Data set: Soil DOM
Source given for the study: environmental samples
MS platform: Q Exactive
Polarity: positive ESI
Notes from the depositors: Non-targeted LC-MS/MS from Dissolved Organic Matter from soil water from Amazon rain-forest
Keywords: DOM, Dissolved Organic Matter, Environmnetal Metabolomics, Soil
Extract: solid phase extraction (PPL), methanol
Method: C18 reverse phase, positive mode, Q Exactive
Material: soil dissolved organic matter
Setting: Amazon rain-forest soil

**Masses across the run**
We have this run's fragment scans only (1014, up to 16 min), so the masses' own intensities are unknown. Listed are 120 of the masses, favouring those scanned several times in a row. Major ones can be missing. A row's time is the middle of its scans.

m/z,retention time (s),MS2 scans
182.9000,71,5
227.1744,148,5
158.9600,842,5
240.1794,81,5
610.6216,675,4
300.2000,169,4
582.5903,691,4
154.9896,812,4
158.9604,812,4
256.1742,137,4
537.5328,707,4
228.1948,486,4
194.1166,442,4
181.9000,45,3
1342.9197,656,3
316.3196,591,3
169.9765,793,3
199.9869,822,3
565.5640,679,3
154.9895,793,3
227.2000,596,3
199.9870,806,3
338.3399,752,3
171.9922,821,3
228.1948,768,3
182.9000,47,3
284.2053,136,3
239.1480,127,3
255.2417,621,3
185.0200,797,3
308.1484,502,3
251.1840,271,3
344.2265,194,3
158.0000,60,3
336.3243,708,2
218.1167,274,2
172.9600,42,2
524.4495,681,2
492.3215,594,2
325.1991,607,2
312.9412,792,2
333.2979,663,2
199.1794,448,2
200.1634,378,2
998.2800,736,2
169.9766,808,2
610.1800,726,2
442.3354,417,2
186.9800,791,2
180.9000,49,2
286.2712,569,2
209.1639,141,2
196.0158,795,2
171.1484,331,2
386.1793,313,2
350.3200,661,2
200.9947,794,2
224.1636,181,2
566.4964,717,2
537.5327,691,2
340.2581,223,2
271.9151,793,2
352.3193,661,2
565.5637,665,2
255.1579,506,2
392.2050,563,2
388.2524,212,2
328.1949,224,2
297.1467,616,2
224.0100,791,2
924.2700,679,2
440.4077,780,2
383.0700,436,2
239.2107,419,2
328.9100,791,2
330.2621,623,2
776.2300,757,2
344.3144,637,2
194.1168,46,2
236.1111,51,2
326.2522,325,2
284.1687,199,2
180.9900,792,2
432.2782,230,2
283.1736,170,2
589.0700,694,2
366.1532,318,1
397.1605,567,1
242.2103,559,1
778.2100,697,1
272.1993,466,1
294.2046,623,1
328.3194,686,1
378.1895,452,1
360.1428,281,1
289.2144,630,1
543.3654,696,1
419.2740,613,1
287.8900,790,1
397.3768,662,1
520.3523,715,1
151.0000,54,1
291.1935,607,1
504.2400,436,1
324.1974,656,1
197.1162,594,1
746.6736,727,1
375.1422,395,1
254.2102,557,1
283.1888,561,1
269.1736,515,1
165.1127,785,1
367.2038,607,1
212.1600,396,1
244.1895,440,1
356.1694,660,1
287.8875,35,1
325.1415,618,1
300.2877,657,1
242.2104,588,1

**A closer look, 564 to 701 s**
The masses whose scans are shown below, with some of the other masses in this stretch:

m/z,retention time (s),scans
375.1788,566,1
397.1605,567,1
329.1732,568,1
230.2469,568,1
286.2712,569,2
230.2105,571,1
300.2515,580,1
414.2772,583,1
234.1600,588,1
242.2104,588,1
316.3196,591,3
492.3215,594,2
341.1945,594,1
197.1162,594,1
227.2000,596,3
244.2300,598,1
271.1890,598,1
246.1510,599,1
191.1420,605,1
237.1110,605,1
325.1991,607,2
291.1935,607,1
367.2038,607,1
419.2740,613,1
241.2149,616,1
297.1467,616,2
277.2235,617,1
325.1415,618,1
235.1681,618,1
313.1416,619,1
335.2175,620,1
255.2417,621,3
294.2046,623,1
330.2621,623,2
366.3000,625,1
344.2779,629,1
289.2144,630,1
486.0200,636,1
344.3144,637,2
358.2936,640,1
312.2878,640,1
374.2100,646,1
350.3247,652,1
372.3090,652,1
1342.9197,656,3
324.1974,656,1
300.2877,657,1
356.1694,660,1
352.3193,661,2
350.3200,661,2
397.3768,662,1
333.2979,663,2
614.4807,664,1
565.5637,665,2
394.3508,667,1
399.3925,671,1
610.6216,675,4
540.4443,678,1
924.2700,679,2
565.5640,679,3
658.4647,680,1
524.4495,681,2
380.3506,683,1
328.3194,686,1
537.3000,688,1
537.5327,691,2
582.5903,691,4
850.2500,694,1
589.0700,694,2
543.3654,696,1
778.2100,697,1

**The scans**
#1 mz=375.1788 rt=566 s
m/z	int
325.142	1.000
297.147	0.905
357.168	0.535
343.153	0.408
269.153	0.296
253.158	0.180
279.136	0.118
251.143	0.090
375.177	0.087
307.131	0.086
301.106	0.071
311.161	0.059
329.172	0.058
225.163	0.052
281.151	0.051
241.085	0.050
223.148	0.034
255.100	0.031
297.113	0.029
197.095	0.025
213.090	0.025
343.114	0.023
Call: Ion formula C21H27O6+; adduct and structure open.
Fragment ions: m/z 225.163 C17H21+ (C4H6O6 lost); m/z 241.085 C15H13O3+ (C6H14O3 lost); m/z 251.143 C18H19O+ (C3H8O5 lost); m/z 253.158 C18H21O+ (C3H6O5 lost); m/z 269.153 C18H21O2+ (C3H6O4 lost); m/z 279.136 C19H19O2+; m/z 297.147 C19H21O3+ (C2H6O3 lost); m/z 301.106 C17H17O5+ (C4H10O lost); m/z 307.131 C20H19O3+; m/z 325.142 C20H21O4+; m/z 329.172 C20H25O4+ (CH2O2 lost); m/z 343.153 C20H23O5+ (CH4O lost); m/z 357.168 C21H25O5+ (H2O lost); m/z 375.177 precursor

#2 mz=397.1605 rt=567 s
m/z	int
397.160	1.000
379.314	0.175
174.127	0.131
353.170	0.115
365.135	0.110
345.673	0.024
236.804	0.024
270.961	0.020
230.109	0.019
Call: Best ion formula, uncertain: C21H26NaO6+.

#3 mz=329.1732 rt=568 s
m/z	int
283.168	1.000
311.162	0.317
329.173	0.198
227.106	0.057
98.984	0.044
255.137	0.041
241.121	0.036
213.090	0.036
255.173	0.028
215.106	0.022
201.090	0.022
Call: Ion formula C20H25O4+; adduct and structure open.
Fragment ions: m/z 227.106 C15H15O2+ (C5H10O2 lost); m/z 255.137 C17H19O2+ (C3H6O2 lost); m/z 283.168 C19H23O2+ (CH2O2 lost); m/z 311.162 C20H23O3+ (H2O lost); m/z 329.173 precursor

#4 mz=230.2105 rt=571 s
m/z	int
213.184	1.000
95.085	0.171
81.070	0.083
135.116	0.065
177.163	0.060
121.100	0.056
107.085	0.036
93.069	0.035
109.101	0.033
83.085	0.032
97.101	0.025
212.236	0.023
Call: Ion C13H28NO2+, likely [M+NH4]+ of C13H24O2; structure open. Class: Organooxygen compounds.
Fragment ions: m/z 81.070 C6H9+; m/z 95.085 C7H11+; m/z 121.100 C9H13+; m/z 135.116 C10H15+; m/z 177.163 C13H21+ (2 H2O + NH3 lost); m/z 213.184 C13H25O2+ (NH3 lost)
Possible structures for C13H24O2 [M+NH4]+ (probability): 11-methyldodecane-2,10-dione, CC(=O)CCCCCCCC(=O)C(C)C: 8%; tridecane-2,12-dione, CC(=O)CCCCCCCCCC(C)=O: 5%; something else: 87%

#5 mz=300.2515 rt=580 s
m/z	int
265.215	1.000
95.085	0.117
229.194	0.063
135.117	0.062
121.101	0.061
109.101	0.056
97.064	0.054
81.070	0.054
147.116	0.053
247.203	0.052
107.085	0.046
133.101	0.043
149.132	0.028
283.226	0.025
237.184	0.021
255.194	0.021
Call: Ion formula C17H34NO3+; adduct and structure open.
Fragment ions: m/z 81.070 C6H9+; m/z 95.085 C7H11+; m/z 97.064 C6H9O+; m/z 107.085 C8H11+; m/z 109.101 C8H13+ (C9H21NO3 lost); m/z 121.101 C9H13+; m/z 133.101 C10H13+; m/z 135.117 C10H15+; m/z 147.116 C11H15+; m/z 229.194 C17H25+; m/z 265.215 C17H29O2+ (H2O + NH3 lost)

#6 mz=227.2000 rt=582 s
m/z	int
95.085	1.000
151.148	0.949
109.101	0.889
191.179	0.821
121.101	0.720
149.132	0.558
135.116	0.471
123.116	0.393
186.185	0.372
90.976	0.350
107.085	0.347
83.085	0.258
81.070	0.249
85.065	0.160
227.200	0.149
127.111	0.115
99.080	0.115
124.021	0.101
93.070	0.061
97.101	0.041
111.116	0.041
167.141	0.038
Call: Ion C14H27O2+, likely [M+H]+ of C14H26O2; structure open.
Fragment ions: m/z 81.070 C6H9+ (C8H18O2 lost); m/z 83.085 C6H11+ (C8H16O2 lost); m/z 85.065 C5H9O+ (C9H18O lost); m/z 93.070 C7H9+; m/z 95.085 C7H11+ (C7H16O2 lost); m/z 97.101 C7H13+ (C7H14O2 lost); m/z 99.080 C6H11O+ (C8H16O lost); m/z 107.085 C8H11+; m/z 109.101 C8H13+ (C6H14O2 lost); m/z 111.116 C8H15+ (C6H12O2 lost); m/z 121.101 C9H13+; m/z 123.116 C9H15+ (C5H12O2 lost); m/z 127.111 C8H15O+ (C6H12O lost); m/z 149.132 C11H17+; m/z 151.148 C11H19+ (C3H8O2 lost); m/z 191.179 C14H23+ (2 H2O lost); m/z 227.200 precursor

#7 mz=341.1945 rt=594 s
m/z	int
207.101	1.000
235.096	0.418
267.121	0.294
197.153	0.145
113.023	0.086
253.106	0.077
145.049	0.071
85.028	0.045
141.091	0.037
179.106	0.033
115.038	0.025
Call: Ion C18H29O6+, likely [M+H]+ of C18H28O6; structure open.
Fragment ions: m/z 85.028 C4H5O2+; m/z 113.023 C5H5O3+; m/z 145.049 C6H9O4+ (C12H20O2 lost); m/z 197.153 C12H21O2+ (C6H8O4 lost); m/z 207.101 C12H15O3+ (C6H14O3 lost); m/z 253.106 C13H17O5+ (C5H12O lost); m/z 267.121 C14H19O5+ (C4H10O lost)

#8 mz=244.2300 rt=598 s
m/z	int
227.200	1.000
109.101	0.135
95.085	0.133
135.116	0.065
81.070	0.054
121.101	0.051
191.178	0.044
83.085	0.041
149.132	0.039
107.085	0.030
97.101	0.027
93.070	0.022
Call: Formula: undetermined. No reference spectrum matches.

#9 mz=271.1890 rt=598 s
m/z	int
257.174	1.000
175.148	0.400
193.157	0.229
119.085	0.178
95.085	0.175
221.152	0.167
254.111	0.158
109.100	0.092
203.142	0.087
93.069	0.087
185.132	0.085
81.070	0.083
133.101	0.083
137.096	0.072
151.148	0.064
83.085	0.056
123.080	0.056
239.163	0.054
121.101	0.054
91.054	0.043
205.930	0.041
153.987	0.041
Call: A weak lead: FA 14:2;O2 methyl ester, C15H26O4, [M+H]+.
Fragment ions: m/z 81.070 C6H9+ (C9H18O4 lost); m/z 83.085 C6H11+ (C9H16O4 lost); m/z 91.054 C7H7+; m/z 93.069 C7H9+ (C8H18O4 lost); m/z 95.085 C7H11+ (C8H16O4 lost); m/z 109.100 C8H13+ (C7H14O4 lost); m/z 119.085 C9H11+; m/z 121.101 C9H13+ (C6H14O4 lost); m/z 123.080 C8H11O+ (C7H16O3 lost); m/z 133.101 C10H13+; m/z 137.096 C9H13O+ (C6H14O3 lost); m/z 151.148 C11H19+ (C4H8O4 lost); m/z 175.148 C13H19+; m/z 185.132 C14H17+; m/z 193.157 C13H21O+ (C2H6O3 lost); m/z 203.142 C14H19O+; m/z 221.152 C14H21O2+; m/z 239.163 C14H23O3+ (CH4O lost); m/z 257.174 C14H25O4+ (CH2 lost)

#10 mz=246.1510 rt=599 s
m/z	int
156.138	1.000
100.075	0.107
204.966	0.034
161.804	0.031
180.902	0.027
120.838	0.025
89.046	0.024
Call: Best ion formula, uncertain: C12H24NO2S+.
Fragment ions: m/z 100.075 C5H10NO+ (C7H14OS lost); m/z 156.138 C9H18NO+ (C3H6OS lost)

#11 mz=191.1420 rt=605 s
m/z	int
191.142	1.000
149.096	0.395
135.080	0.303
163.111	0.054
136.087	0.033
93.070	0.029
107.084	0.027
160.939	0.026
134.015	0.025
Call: Ion formula C13H19O+; adduct and structure open.
Fragment ions: m/z 93.070 C7H9+ (C6H10O lost); m/z 107.084 C8H11+ (C5H8O lost); m/z 135.080 C9H11O+ (C4H8 lost); m/z 149.096 C10H13O+ (C3H6 lost); m/z 163.111 C11H15O+ (C2H4 lost); m/z 191.142 precursor

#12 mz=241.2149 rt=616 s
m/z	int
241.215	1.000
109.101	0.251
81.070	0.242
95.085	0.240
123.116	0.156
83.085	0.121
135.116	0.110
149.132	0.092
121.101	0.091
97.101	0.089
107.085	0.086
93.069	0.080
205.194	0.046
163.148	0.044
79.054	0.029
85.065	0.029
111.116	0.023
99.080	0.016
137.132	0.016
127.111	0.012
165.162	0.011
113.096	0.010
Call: Ion C15H29O2+, likely [M+H]+ of C15H28O2; structure open.
Fragment ions: m/z 79.054 C6H7+; m/z 81.070 C6H9+ (C9H20O2 lost); m/z 83.085 C6H11+ (C9H18O2 lost); m/z 85.065 C5H9O+ (C10H20O lost); m/z 93.069 C7H9+; m/z 95.085 C7H11+ (C8H18O2 lost); m/z 97.101 C7H13+ (C8H16O2 lost); m/z 99.080 C6H11O+ (C9H18O lost); m/z 107.085 C8H11+; m/z 109.101 C8H13+ (C7H16O2 lost); m/z 111.116 C8H15+ (C7H14O2 lost); m/z 113.096 C7H13O+ (C8H16O lost); m/z 121.101 C9H13+; m/z 123.116 C9H15+ (C6H14O2 lost); m/z 127.111 C8H15O+ (C7H14O lost); m/z 137.132 C10H17+ (C5H12O2 lost); m/z 163.148 C12H19+; m/z 165.162 C12H21+ (C3H8O2 lost); m/z 205.194 C15H25+ (2 H2O lost); m/z 241.215 precursor

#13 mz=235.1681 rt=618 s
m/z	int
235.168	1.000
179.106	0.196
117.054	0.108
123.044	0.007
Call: Ion C15H23O2+, likely [M+H]+ of C15H22O2; structure open.
Fragment ions: m/z 179.106 C11H15O2+ (C4H8 lost); m/z 235.168 precursor
Possible structures for C15H22O2 [M+H]+ (probability): 7-butyl-2,2-dimethyl-3,4-dihydrochromen-6-ol, CCCCc1cc2c(cc1O)CCC(C)(C)O2: 10%; butyl 4-tert-butylbenzoate, CCCCOC(=O)c1ccc(C(C)(C)C)cc1: 5%; something else: 85%

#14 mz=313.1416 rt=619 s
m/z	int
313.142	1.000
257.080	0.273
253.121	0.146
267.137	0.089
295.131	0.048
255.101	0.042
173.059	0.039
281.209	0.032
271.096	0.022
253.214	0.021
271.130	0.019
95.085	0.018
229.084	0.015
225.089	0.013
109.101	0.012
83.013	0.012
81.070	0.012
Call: Ion formula C19H21O4+; adduct and structure open.
Fragment ions: m/z 81.070 C6H9+; m/z 83.013 C4H3O2+; m/z 95.085 C7H11+; m/z 109.101 C8H13+; m/z 173.059 C11H9O2+ (C8H12O2 lost); m/z 225.089 C15H13O2+ (C4H8O2 lost); m/z 229.084 C14H13O3+ (C5H8O lost); m/z 253.121 C17H17O2+ (C2H4O2 lost); m/z 255.101 C16H15O3+ (C3H6O lost); m/z 257.080 C15H13O4+ (C4H8 lost); m/z 267.137 C18H19O2+ (CH2O2 lost); m/z 271.096 C16H15O4+ (C3H6 lost); m/z 295.131 C19H19O3+ (H2O lost); m/z 313.142 precursor

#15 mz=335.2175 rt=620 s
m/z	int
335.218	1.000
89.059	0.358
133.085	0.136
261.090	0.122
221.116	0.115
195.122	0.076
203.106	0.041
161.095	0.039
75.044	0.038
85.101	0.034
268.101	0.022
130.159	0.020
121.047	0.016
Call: Ion C18H32NaO4+, likely [M+Na]+ of C18H32O4; structure open. This ion alone may not settle the call.
Fragment ions: m/z 75.044 C3H7O2+; m/z 85.101 C6H13+; m/z 161.095 C11H13O+; m/z 335.218 precursor

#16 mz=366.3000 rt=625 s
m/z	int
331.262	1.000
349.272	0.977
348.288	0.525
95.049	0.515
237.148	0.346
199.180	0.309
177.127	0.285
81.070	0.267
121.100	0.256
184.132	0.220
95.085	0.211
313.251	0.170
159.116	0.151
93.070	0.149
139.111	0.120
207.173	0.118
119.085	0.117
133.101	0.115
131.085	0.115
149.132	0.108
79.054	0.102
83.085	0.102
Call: Ion formula C22H40NO3+; adduct and structure open.
Fragment ions: m/z 79.054 C6H7+; m/z 81.070 C6H9+; m/z 83.085 C6H11+; m/z 93.070 C7H9+; m/z 95.049 C6H7O+; m/z 95.085 C7H11+; m/z 119.085 C9H11+; m/z 121.100 C9H13+; m/z 131.085 C10H11+; m/z 133.101 C10H13+; m/z 139.111 C9H15O+; m/z 149.132 C11H17+; m/z 159.116 C12H15+; m/z 177.127 C12H17O+ (C10H23NO2 lost); m/z 184.132 C10H18NO2+ (C12H22O lost); m/z 207.173 C14H23O+ (C8H17NO2 lost); m/z 237.148 C14H21O3+ (C8H19N lost); m/z 313.251 C22H33O+ (2 H2O + NH3 lost); m/z 331.262 C22H35O2+ (H2O + NH3 lost); m/z 348.288 C22H38NO2+ (H2O lost); m/z 349.272 C22H37O3+ (NH3 lost)

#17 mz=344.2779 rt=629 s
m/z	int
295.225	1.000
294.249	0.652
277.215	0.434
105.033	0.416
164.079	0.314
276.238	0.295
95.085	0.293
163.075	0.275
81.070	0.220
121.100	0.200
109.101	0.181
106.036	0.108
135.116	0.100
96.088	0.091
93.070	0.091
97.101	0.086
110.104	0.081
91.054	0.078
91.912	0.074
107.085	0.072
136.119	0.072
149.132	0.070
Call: Ion C19H38NO4+, likely [M+NH4]+ of C19H34O4; structure open.
Fragment ions: m/z 81.070 C6H9+; m/z 91.054 C7H7+; m/z 93.070 C7H9+; m/z 95.085 C7H11+; m/z 97.101 C7H13+; m/z 105.033 C7H5O+; m/z 107.085 C8H11+; m/z 109.101 C8H13+; m/z 121.100 C9H13+; m/z 135.116 C10H15+; m/z 149.132 C11H17+; m/z 163.075 C10H11O2+; m/z 277.215 C18H29O2+; m/z 295.225 C18H31O3+

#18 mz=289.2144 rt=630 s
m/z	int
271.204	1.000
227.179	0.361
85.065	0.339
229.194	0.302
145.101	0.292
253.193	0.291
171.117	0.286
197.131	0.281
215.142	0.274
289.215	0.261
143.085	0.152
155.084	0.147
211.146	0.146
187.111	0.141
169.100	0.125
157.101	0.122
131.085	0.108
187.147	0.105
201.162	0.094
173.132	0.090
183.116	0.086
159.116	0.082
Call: Ion formula C19H29O2+; adduct and structure open.
Fragment ions: m/z 85.065 C5H9O+; m/z 131.085 C10H11+ (C9H18O2 lost); m/z 143.085 C11H11+ (C8H18O2 lost); m/z 145.101 C11H13+ (C8H16O2 lost); m/z 155.084 C12H11+; m/z 157.101 C12H13+ (C7H16O2 lost); m/z 159.116 C12H15+ (C7H14O2 lost); m/z 171.117 C13H15+ (C6H14O2 lost); m/z 173.132 C13H17+ (C6H12O2 lost); m/z 187.111 C13H15O+ (C6H14O lost); m/z 187.147 C14H19+ (C5H10O2 lost); m/z 201.162 C15H21+ (C4H8O2 lost); m/z 211.146 C16H19+; m/z 215.142 C15H19O+ (C4H10O lost); m/z 227.179 C17H23+ (C2H6O2 lost); m/z 229.194 C17H25+ (C2H4O2 lost); m/z 253.193 C19H25+ (2 H2O lost); m/z 271.204 C19H27O+ (H2O lost); m/z 289.215 precursor

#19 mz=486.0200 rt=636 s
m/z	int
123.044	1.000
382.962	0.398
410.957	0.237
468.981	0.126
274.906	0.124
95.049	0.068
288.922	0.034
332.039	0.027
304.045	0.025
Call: Low-mass fragments fit 123.044 C7H7O2+, 95.049 C6H7O+. Formula: undetermined. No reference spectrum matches.

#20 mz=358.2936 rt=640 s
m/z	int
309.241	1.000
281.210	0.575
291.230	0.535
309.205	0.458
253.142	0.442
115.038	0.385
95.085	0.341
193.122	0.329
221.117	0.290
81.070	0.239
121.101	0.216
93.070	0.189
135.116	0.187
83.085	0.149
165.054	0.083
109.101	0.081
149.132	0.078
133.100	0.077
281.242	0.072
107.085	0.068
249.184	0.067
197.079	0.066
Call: Best ion formula, uncertain: C20H40NO4+. A better scan would help confirm this.
Fragment ions: m/z 81.070 C6H9+; m/z 83.085 C6H11+; m/z 93.070 C7H9+; m/z 95.085 C7H11+; m/z 107.085 C8H11+; m/z 109.101 C8H13+; m/z 115.038 C5H7O3+; m/z 121.101 C9H13+; m/z 133.100 C10H13+; m/z 135.116 C10H15+; m/z 149.132 C11H17+; m/z 193.122 C12H17O2+; m/z 281.210 C17H29O3+; m/z 291.230 C19H31O2+; m/z 309.241 C19H33O3+

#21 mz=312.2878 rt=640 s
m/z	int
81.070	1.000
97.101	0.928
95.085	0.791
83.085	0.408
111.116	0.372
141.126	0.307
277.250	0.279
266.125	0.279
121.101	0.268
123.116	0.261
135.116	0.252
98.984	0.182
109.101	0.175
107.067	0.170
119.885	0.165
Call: Ion formula C19H38NO2+; adduct and structure open.
Fragment ions: m/z 81.070 C6H9+; m/z 83.085 C6H11+; m/z 95.085 C7H11+; m/z 97.101 C7H13+; m/z 109.101 C8H13+; m/z 111.116 C8H15+; m/z 121.101 C9H13+; m/z 123.116 C9H15+ (C10H23NO2 lost); m/z 135.116 C10H15+; m/z 141.126 C9H17O+ (C10H21NO lost)

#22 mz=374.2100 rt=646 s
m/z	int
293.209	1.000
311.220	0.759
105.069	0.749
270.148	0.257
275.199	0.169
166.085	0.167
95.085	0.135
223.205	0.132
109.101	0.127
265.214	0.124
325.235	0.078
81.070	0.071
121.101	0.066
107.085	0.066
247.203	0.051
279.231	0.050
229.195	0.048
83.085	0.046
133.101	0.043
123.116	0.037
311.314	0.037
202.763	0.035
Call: Low-mass fragments fit 121.101 C9H13+, 109.101 C8H13+, 107.085 C8H11+, 105.069 C8H9+, 95.085 C7H11+, 81.070 C6H9+. Formula: undetermined. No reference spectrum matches.

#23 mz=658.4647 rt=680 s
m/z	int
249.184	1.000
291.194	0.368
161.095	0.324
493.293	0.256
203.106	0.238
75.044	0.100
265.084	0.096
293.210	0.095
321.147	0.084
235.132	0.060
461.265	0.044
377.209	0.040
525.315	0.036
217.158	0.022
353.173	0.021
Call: Candidate ion formulas, none certain: C39H64NO7+, score 0.71. Under C39H64NO7+: assigned product ions: 321.147 C21H21O3+, 293.210 C18H29O3+, 291.194 C18H27O3+, 265.084 C17H13O3+, 249.184 C16H25O2+, 235.132 C14H19O3+, 203.106 C13H15O2+, 161.095 C11H13O+, 75.044 C3H7O2+. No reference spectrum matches.

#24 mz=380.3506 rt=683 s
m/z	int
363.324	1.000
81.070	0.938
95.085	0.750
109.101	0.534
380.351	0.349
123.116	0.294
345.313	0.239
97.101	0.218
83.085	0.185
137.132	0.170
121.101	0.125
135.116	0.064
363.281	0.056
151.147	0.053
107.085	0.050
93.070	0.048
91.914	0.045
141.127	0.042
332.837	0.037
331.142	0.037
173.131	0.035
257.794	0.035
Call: Ion C24H46NO2+, likely [M+NH4]+ of C24H42O2; structure open.
Fragment ions: m/z 81.070 C6H9+; m/z 83.085 C6H11+; m/z 93.070 C7H9+; m/z 95.085 C7H11+; m/z 97.101 C7H13+; m/z 107.085 C8H11+; m/z 109.101 C8H13+; m/z 121.101 C9H13+; m/z 123.116 C9H15+; m/z 135.116 C10H15+; m/z 137.132 C10H17+; m/z 141.127 C9H17O+; m/z 151.147 C11H19+; m/z 345.313 C24H41O+ (H2O + NH3 lost); m/z 363.324 C24H43O2+ (NH3 lost); m/z 380.351 precursor

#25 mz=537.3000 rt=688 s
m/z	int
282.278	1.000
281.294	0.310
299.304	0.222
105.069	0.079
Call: Low-mass fragments fit 105.069 C8H9+. Candidate ion formulas, none certain: C24H45N2O11+, score 0.34; C25H49N2O6S2+, score 0.16. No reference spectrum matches.

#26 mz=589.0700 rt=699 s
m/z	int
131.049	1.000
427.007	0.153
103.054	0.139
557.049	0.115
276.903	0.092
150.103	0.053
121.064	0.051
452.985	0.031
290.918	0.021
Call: Low-mass fragments fit 121.064 C8H9O+, 103.054 C8H7+. Formula: undetermined. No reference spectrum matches.

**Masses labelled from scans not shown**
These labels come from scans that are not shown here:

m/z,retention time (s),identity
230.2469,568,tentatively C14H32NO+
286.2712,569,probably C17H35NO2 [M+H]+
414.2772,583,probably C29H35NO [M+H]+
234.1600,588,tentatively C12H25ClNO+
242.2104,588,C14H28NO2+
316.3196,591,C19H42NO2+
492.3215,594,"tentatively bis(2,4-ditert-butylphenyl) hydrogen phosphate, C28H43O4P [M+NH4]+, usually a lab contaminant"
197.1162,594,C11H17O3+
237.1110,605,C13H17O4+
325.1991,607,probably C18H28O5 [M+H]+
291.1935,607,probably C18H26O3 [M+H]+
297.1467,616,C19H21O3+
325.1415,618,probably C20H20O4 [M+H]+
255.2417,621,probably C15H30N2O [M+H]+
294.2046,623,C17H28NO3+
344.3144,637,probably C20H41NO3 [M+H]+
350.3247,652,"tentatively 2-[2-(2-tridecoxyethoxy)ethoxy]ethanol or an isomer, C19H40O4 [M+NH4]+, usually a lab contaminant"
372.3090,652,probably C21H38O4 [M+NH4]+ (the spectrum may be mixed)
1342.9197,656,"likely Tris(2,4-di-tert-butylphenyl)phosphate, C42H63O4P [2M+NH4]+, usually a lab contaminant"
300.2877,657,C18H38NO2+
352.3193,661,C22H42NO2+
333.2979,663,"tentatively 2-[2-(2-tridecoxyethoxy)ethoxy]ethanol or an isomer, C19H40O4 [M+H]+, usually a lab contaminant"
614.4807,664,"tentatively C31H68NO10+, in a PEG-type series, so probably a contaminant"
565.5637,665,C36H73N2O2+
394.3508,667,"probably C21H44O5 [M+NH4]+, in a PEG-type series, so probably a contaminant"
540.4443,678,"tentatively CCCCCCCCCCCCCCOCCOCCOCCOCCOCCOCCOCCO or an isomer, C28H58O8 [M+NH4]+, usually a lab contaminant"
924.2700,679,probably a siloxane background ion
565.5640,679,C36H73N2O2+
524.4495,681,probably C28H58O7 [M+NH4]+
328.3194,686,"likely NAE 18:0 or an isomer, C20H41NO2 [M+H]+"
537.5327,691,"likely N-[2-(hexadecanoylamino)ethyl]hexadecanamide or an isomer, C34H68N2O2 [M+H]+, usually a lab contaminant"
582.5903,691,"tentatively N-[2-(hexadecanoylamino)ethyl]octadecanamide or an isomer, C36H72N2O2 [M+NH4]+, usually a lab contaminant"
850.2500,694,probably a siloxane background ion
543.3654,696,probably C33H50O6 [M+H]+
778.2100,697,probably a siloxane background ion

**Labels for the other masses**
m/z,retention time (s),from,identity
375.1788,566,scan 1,C21H27O6+
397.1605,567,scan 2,tentatively C21H26NaO6+
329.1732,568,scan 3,C20H25O4+
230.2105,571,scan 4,probably C13H24O2 [M+NH4]+
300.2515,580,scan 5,C17H34NO3+
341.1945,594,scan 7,probably C18H28O6 [M+H]+
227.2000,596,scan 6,probably C14H26O2 [M+H]+
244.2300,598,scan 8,unlabelled
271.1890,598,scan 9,"tentatively FA 14:2;O2 methyl ester, C15H26O4 [M+H]+"
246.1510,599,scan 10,tentatively C12H24NO2S+
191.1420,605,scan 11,C13H19O+
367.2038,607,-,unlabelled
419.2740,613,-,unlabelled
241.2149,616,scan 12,probably C15H28O2 [M+H]+
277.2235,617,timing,probably [M+Na]+ of the molecule that gives 255.2417 (C15H30N2O)
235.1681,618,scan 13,probably C15H22O2 [M+H]+
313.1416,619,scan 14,C19H21O4+
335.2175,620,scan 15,probably C18H32O4 [M+Na]+
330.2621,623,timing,probably [M+NH4]+ of the molecule that gives 335.2175 (C18H32O4)
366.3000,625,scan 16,C22H40NO3+
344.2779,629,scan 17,probably C19H34O4 [M+NH4]+
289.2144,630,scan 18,C19H29O2+
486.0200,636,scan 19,unlabelled
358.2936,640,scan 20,tentatively C20H40NO4+
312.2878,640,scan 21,C19H38NO2+
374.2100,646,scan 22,unlabelled
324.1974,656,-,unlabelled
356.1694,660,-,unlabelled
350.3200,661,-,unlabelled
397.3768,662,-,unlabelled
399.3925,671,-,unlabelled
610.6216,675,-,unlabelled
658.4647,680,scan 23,unlabelled
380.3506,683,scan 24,probably C24H42O2 [M+NH4]+
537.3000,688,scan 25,unlabelled
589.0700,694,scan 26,unlabelled

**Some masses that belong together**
- At 620 s, 2 masses probably come from one molecule, C18H32O4: 335.2175 [M+Na]+ and 330.2621 [M+NH4]+.
- At 621 s, 2 masses probably come from one molecule, C15H30N2O: 255.2417 [M+H]+ and 277.2235 [M+Na]+.